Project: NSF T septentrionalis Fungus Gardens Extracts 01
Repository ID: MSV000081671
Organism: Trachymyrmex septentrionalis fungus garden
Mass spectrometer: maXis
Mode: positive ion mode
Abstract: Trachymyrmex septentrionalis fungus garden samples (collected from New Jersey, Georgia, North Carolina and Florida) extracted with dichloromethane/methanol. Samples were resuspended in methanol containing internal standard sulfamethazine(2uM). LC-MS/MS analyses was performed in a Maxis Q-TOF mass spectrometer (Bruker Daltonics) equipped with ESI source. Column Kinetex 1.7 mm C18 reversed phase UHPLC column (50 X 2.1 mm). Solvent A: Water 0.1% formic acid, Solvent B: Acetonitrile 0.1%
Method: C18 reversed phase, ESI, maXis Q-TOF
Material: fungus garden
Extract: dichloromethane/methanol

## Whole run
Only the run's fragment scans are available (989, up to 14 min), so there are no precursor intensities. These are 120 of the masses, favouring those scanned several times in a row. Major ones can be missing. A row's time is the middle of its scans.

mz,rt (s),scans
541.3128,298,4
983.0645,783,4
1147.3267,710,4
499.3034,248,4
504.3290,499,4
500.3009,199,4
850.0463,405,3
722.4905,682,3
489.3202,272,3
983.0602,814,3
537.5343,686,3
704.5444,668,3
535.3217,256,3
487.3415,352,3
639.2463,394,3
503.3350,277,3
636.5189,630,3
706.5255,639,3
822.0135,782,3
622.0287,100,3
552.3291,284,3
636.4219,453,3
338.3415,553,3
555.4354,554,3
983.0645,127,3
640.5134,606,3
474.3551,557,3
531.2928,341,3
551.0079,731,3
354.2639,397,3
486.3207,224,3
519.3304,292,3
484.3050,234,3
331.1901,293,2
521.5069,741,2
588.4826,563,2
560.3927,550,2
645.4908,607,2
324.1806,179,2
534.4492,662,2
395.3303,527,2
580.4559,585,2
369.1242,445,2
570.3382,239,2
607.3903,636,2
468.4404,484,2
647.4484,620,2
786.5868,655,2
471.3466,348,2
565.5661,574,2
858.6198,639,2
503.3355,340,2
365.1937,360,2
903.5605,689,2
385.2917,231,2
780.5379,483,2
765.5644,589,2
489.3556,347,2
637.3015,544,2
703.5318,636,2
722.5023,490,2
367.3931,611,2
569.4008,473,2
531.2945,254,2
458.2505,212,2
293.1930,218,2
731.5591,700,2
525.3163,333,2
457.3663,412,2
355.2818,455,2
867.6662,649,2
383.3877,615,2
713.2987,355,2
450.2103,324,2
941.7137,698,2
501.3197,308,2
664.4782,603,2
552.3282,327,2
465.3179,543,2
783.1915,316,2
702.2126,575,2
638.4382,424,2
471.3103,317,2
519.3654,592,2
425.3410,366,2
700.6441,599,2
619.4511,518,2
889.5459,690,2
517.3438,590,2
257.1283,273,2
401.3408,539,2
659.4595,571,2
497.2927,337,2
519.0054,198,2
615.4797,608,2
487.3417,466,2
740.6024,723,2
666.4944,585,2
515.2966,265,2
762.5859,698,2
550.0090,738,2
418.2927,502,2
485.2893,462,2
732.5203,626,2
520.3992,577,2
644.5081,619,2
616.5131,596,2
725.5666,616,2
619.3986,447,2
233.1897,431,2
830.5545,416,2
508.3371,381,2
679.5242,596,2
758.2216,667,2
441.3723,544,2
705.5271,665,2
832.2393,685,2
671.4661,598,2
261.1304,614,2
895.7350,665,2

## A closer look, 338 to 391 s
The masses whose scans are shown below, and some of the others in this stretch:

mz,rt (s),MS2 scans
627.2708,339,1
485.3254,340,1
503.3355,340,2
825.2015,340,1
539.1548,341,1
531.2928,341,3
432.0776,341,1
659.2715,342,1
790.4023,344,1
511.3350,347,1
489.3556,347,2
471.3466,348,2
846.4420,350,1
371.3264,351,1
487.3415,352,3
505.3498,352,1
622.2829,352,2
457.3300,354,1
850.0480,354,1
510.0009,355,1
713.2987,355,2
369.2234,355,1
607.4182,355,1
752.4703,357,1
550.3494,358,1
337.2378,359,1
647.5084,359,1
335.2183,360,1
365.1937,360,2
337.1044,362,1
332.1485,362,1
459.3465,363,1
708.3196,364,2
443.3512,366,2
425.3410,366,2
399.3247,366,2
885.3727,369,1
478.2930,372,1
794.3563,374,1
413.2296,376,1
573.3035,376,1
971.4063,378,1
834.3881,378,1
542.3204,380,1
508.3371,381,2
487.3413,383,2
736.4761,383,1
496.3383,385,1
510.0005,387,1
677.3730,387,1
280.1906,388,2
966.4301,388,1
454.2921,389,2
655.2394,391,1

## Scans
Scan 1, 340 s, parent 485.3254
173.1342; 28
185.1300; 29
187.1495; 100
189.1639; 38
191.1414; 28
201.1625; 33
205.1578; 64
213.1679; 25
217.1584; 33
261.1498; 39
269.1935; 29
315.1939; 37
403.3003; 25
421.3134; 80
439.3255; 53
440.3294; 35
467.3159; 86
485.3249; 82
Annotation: Composition C30H45O5+; not identified further.

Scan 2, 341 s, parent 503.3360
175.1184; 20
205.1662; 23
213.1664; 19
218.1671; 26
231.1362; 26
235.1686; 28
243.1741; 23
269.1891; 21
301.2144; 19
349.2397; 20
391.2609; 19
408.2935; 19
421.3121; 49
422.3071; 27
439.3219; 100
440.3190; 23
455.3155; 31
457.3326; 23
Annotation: Composition C30H47O6+; not identified further.

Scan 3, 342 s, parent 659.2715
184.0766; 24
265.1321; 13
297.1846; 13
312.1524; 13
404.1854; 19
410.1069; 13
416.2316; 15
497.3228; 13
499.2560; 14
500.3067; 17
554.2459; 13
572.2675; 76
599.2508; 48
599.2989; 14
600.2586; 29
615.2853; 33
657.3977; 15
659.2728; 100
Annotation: Losses from the precursor: C2H4O2 to 599.2508. No confident formula. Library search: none.

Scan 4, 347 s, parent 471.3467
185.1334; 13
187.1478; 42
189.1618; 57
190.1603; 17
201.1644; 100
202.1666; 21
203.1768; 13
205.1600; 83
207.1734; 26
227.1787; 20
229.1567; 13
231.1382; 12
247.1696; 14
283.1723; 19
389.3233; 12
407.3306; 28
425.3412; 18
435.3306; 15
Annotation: Composition C30H47O4+; not identified further. This scan alone may not settle the call.

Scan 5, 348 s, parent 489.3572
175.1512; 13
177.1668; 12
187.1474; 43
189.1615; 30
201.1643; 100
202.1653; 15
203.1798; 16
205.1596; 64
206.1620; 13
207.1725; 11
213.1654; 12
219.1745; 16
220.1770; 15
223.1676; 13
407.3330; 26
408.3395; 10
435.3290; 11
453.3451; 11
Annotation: Composition C30H49O5+; not identified further. This scan alone may not settle the call.

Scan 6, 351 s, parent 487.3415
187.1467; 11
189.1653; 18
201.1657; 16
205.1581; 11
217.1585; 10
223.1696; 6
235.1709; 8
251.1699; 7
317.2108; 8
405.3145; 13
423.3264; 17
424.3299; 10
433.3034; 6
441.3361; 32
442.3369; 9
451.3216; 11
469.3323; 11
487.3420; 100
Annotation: Ion C30H47O5+, likely [M+H]+ of C30H46O5; structure open.
Annotated peaks:
  487.3420 = C30H47O5+ (precursor)
  469.3323 = C30H45O4+ (H2O lost)
  451.3216 = C30H43O3+ (2 H2O lost)
  441.3361 = C29H45O3+ (CH2O2 lost)
  423.3264 = C29H43O2+ (CH2O2 + H2O lost)
  405.3145 = C29H41O+
  317.2108 = C20H29O3+ (C10H18O2 lost)
  223.1696 = C14H23O2+
  217.1585 = C15H21O+
  205.1581 = C14H21O+

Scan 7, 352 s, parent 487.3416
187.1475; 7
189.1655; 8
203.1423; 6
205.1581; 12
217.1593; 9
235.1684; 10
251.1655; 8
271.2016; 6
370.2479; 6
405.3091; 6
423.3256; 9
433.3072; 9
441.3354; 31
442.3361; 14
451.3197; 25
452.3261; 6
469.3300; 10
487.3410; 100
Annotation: Composition C30H47O5+; not identified further. Likely class: Prenol lipids.
Chance of each structure:
  1,2,3,19-Tetrahydroxyurs-12-en-28-oic acid, CC1CCC2(C(=O)O)CCC3(C)C(=CCC4C5(C)C(O)C(O)C(O)C(C)(C)C5CCC43C)C2C1(C)O as [M+H-H2O]+: 19%
  2alpha,19alpha-Dihydroxy-3-oxo-urs-12-en-28-oic acid, CC1CCC2(C(=O)O)CCC3(C)C(=CCC4C5(C)CC(O)C(=O)C(C)(C)C5CCC43C)C2C1(C)O as [M+H]+: 5%
  2-Oxopomolic acid, CC1CCC2(C(=O)O)CCC3(C)C(=CCC4C5(C)CC(=O)C(O)C(C)(C)C5CCC43C)C2C1(C)O as [M+H]+: 3%
  other: 73%
Annotated peaks:
  487.3410 = C30H47O5+ (precursor)
  469.3300 = C30H45O4+ (H2O lost)
  452.3261 = C30H44O3+•
  451.3197 = C30H43O3+ (2 H2O lost)
  441.3354 = C29H45O3+ (CH2O2 lost)
  423.3256 = C29H43O2+ (CH2O2 + H2O lost)
  235.1684 = C15H23O2+
  217.1593 = C15H21O+
  205.1581 = C14H21O+
  203.1423 = C14H19O+
  187.1475 = C14H19+

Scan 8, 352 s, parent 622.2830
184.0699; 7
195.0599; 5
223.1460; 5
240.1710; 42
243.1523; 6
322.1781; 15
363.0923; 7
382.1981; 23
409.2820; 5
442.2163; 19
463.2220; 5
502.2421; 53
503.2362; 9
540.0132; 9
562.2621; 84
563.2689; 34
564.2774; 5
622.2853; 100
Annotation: Best ion formula, uncertain: C29H45NNaO12+.
Annotated peaks:
  622.2853 = C29H45NNaO12+ (precursor)
  563.2689 = C27H42NNaO10+•
  562.2621 = C27H41NNaO10+ (C2H4O2 lost)
  503.2362 = C23H37NO11+•
  382.1981 = C21H29NNaO4+
  363.0923 = C14H19O11+
  322.1781 = C19H25NNaO2+
  240.1710 = C15H23NNa+

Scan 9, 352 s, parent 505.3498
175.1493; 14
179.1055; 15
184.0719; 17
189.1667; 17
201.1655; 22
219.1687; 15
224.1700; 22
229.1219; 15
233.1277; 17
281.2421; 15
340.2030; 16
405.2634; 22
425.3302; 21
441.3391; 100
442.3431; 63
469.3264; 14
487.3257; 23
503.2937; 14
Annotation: No confident formula. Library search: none.

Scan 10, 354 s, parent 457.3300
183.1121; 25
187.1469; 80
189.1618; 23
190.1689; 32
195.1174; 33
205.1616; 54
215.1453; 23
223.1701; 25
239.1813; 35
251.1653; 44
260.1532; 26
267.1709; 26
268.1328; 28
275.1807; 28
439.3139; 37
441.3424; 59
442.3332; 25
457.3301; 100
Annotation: Best ion formula, uncertain: C29H45O4+. Some main peaks are unassigned, so the spectrum may be mixed.

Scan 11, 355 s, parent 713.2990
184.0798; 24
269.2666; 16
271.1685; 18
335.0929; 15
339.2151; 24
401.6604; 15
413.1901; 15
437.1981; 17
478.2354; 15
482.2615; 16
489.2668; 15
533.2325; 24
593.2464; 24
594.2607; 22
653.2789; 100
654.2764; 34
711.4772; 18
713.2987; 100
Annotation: Best ion formula, uncertain: C32H50NaO16+.

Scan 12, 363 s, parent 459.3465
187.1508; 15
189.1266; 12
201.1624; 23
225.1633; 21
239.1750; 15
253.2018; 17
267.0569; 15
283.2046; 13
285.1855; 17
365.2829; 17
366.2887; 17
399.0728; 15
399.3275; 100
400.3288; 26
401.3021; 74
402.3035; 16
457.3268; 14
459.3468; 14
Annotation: Composition C29H47O4+; not identified further.

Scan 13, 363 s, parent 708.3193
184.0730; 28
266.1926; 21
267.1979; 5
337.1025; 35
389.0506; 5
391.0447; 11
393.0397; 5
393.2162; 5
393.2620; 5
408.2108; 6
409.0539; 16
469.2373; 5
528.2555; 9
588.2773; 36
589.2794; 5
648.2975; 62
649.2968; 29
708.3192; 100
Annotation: Losses from the precursor: C2H4O2 to 648.2975, C6H12O6 to 528.2555. No confident formula. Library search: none.

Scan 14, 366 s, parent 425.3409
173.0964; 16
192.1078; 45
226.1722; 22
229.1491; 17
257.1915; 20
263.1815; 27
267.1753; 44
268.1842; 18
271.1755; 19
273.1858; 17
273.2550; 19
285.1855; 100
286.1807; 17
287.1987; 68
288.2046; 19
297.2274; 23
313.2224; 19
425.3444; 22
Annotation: Composition C29H45O2+; not identified further.

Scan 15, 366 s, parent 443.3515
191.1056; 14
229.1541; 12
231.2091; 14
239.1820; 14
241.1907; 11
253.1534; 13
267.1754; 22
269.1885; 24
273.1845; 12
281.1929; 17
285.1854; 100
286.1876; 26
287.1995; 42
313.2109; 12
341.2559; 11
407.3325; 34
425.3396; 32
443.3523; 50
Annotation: Composition C29H47O3+; not identified further. This scan alone may not settle the call.
Chance of each structure for C29H46O3 [M+H]+:
  7-dehydroporiferasterol peroxide, CCC(C=CC(C)C1CCC2C1(C)CCC1C23C=CC2(CC(O)CCC12C)OO3)C(C)C: 14%
  CC(=CC(C)C1CCC2C1(C)CCC1C23C=CC2(CC(O)CCC12C)OO3)C(C)C(C)C: 3%
  other: 83%
Annotated peaks:
  443.3523 = C29H47O3+ (precursor)
  425.3396 = C29H45O2+ (H2O lost)
  407.3325 = C29H43O+ (2 H2O lost)
  287.1995 = C19H27O2+ (C10H20O lost)
  285.1854 = C19H25O2+ (C10H22O lost)
  273.1845 = C18H25O2+ (C11H22O lost)
  269.1885 = C19H25O+ (C10H22O2 lost)
  191.1056 = C12H15O2+

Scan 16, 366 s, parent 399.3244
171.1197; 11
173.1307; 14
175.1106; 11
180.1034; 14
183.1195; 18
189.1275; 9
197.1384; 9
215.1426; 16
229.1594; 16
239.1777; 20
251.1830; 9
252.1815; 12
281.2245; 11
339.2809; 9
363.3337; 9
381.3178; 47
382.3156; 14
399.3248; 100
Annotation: Best ion formula, uncertain: C27H43O2+.

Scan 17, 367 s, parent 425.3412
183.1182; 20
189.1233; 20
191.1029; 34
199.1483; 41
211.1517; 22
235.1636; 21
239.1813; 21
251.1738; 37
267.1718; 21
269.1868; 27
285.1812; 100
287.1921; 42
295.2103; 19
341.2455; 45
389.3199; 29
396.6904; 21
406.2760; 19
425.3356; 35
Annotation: Best ion formula, uncertain: C29H45O2+. Some main peaks are unassigned, so the spectrum may be mixed.

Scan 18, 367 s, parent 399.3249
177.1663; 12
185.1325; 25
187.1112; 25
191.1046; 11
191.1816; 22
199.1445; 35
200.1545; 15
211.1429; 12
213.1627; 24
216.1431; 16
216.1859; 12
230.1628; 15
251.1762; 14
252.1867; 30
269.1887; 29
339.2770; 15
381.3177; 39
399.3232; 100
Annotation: Best ion formula, uncertain: C27H43O2+.

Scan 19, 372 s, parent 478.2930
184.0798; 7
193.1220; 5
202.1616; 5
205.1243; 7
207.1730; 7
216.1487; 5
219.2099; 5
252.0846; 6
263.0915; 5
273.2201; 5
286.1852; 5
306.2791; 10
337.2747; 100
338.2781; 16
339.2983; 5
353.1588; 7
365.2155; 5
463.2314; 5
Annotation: Fragments are those of a lysophosphatidylethanolamine. Mass fits LPE 18:2, C23H44NO7P, as [M+H]+. The chain is known only by its carbons and double bonds.
Annotated peaks:
  337.2747 = C21H37O3+ (C2H8NO4P lost)
  306.2791 = C20H36NO+ (C3H9O6P lost)
  219.2099 = C16H27+
  193.1220 = C12H17O2+

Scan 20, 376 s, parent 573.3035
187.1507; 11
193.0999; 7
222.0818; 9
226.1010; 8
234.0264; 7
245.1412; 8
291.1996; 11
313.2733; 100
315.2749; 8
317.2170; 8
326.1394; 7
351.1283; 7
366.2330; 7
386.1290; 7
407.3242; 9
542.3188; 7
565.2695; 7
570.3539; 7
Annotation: Tentatively the lipid LPI 16:0 (C25H49O12P, [M+H]+). This scan alone may not settle the call.
Annotated peaks:
  313.2733 = C19H37O3+

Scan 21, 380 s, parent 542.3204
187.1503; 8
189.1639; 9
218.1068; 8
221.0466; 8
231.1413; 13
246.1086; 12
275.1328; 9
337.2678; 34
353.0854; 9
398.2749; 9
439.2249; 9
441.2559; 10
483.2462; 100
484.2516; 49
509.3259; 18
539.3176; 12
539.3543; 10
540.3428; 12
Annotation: Best ion formula, uncertain: C26H50NNaO7P+.

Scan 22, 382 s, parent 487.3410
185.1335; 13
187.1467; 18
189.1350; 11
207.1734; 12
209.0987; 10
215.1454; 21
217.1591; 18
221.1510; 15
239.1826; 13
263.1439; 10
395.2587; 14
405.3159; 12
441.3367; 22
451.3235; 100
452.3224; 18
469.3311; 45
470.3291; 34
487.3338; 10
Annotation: Composition C30H47O5+; not identified further.

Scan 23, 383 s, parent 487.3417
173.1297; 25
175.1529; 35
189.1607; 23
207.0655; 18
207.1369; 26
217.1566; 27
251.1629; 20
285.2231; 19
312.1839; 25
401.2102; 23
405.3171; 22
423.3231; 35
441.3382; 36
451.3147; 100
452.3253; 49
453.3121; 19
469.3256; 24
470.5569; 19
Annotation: Composition C30H47O5+; not identified further.

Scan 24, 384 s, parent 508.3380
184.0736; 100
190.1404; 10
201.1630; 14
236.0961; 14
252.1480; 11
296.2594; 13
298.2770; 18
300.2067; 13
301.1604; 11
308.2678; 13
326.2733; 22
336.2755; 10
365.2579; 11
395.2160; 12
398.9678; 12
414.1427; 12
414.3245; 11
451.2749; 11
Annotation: Tentatively the lipid LPC 17:1 (C25H50NO7P, [M+H]+). This scan alone may not settle the call.
Annotated peaks:
  296.2594 = C18H34NO2+
  201.1630 = C15H21+
  184.0736 = C5H15NO4P+

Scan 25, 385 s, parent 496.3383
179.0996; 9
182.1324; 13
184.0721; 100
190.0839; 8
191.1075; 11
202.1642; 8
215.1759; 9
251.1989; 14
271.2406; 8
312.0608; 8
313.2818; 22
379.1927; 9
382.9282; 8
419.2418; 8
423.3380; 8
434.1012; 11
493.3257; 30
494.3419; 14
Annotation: Best ion formula, uncertain: C24H51NO7P+.
Annotated peaks:
  271.2406 = C20H31+

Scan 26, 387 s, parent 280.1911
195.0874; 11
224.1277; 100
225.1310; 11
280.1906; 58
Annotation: Best ion formula, uncertain: C16H26NO3+. This scan alone may not settle the call.
Annotated peaks:
  280.1906 = C16H26NO3+ (precursor)
  224.1277 = C12H18NO3+ (C4H8 lost)

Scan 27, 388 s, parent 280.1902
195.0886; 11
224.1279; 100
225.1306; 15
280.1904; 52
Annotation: Ion C16H26NO3+, likely [M+H]+ of C16H25NO3; structure open.
Annotated peaks:
  280.1904 = C16H26NO3+ (precursor)
  224.1279 = C12H18NO3+ (C4H8 lost)
  195.0886 = C10H13NO3+•

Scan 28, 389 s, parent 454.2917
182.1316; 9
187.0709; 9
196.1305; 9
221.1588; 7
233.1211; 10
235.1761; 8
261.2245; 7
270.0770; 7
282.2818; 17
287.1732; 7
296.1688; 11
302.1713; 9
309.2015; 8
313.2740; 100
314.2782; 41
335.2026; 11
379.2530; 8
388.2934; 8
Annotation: lysophosphatidylethanolamine; LPE 16:0; C21H44NO7P; [M+H]+.
Annotated peaks:
  313.2740 = C19H37O3+ (C2H8NO4P lost)
  302.1713 = C11H29NO6P+ (C10H16O lost)

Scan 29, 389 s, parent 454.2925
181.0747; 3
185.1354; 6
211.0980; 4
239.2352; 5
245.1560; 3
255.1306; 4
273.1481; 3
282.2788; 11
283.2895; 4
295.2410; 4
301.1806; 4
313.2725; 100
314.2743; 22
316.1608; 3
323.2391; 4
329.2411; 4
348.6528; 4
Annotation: lysophosphatidylethanolamine; LPE 16:0; C21H44NO7P; [M+H]+.
Annotated peaks:
  313.2725 = C19H37O3+ (C2H8NO4P lost)
  282.2788 = C18H36NO+ (C3H9O6P lost)

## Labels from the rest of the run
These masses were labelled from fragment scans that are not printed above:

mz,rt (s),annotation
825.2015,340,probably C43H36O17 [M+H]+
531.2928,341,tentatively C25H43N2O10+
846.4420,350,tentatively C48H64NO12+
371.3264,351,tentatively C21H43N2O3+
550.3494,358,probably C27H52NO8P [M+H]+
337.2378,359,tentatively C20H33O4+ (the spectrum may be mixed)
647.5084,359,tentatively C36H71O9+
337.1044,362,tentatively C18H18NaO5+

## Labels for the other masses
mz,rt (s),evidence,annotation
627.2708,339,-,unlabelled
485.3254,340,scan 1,probably C30H45O5+
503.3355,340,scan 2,probably C30H47O6+
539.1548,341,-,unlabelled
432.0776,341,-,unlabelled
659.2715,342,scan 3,unlabelled
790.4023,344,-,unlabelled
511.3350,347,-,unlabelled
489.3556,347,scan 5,probably C30H49O5+
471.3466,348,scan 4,probably C30H47O4+
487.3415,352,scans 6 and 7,probably C30H46O5 [M+H]+
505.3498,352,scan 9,unlabelled
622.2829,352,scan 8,tentatively C29H45NNaO12+
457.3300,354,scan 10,tentatively C29H45O4+ (the spectrum may be mixed)
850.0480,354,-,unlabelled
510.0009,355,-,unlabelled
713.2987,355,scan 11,tentatively C32H50NaO16+
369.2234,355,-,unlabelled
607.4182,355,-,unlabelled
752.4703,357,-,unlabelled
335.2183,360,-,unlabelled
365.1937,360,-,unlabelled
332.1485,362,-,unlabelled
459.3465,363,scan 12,probably C29H47O4+
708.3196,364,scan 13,unlabelled
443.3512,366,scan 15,probably C29H47O3+
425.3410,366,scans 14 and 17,probably C29H45O2+
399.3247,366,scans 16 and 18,tentatively C27H43O2+
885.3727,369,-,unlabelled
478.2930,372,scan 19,"LPE 18:2, C23H44NO7P [M+H]+"
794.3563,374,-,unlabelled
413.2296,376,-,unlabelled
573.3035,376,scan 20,"tentatively LPI 16:0, C25H49O12P [M+H]+"
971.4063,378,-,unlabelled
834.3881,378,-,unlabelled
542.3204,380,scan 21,tentatively C26H50NNaO7P+
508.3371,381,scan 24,"tentatively LPC 17:1, C25H50NO7P [M+H]+"
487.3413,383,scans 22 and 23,probably C30H47O5+
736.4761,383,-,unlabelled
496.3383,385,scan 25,tentatively C24H51NO7P+
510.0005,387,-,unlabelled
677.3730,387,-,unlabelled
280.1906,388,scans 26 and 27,probably C16H25NO3 [M+H]+
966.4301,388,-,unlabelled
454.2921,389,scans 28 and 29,"LPE 16:0, C21H44NO7P [M+H]+"
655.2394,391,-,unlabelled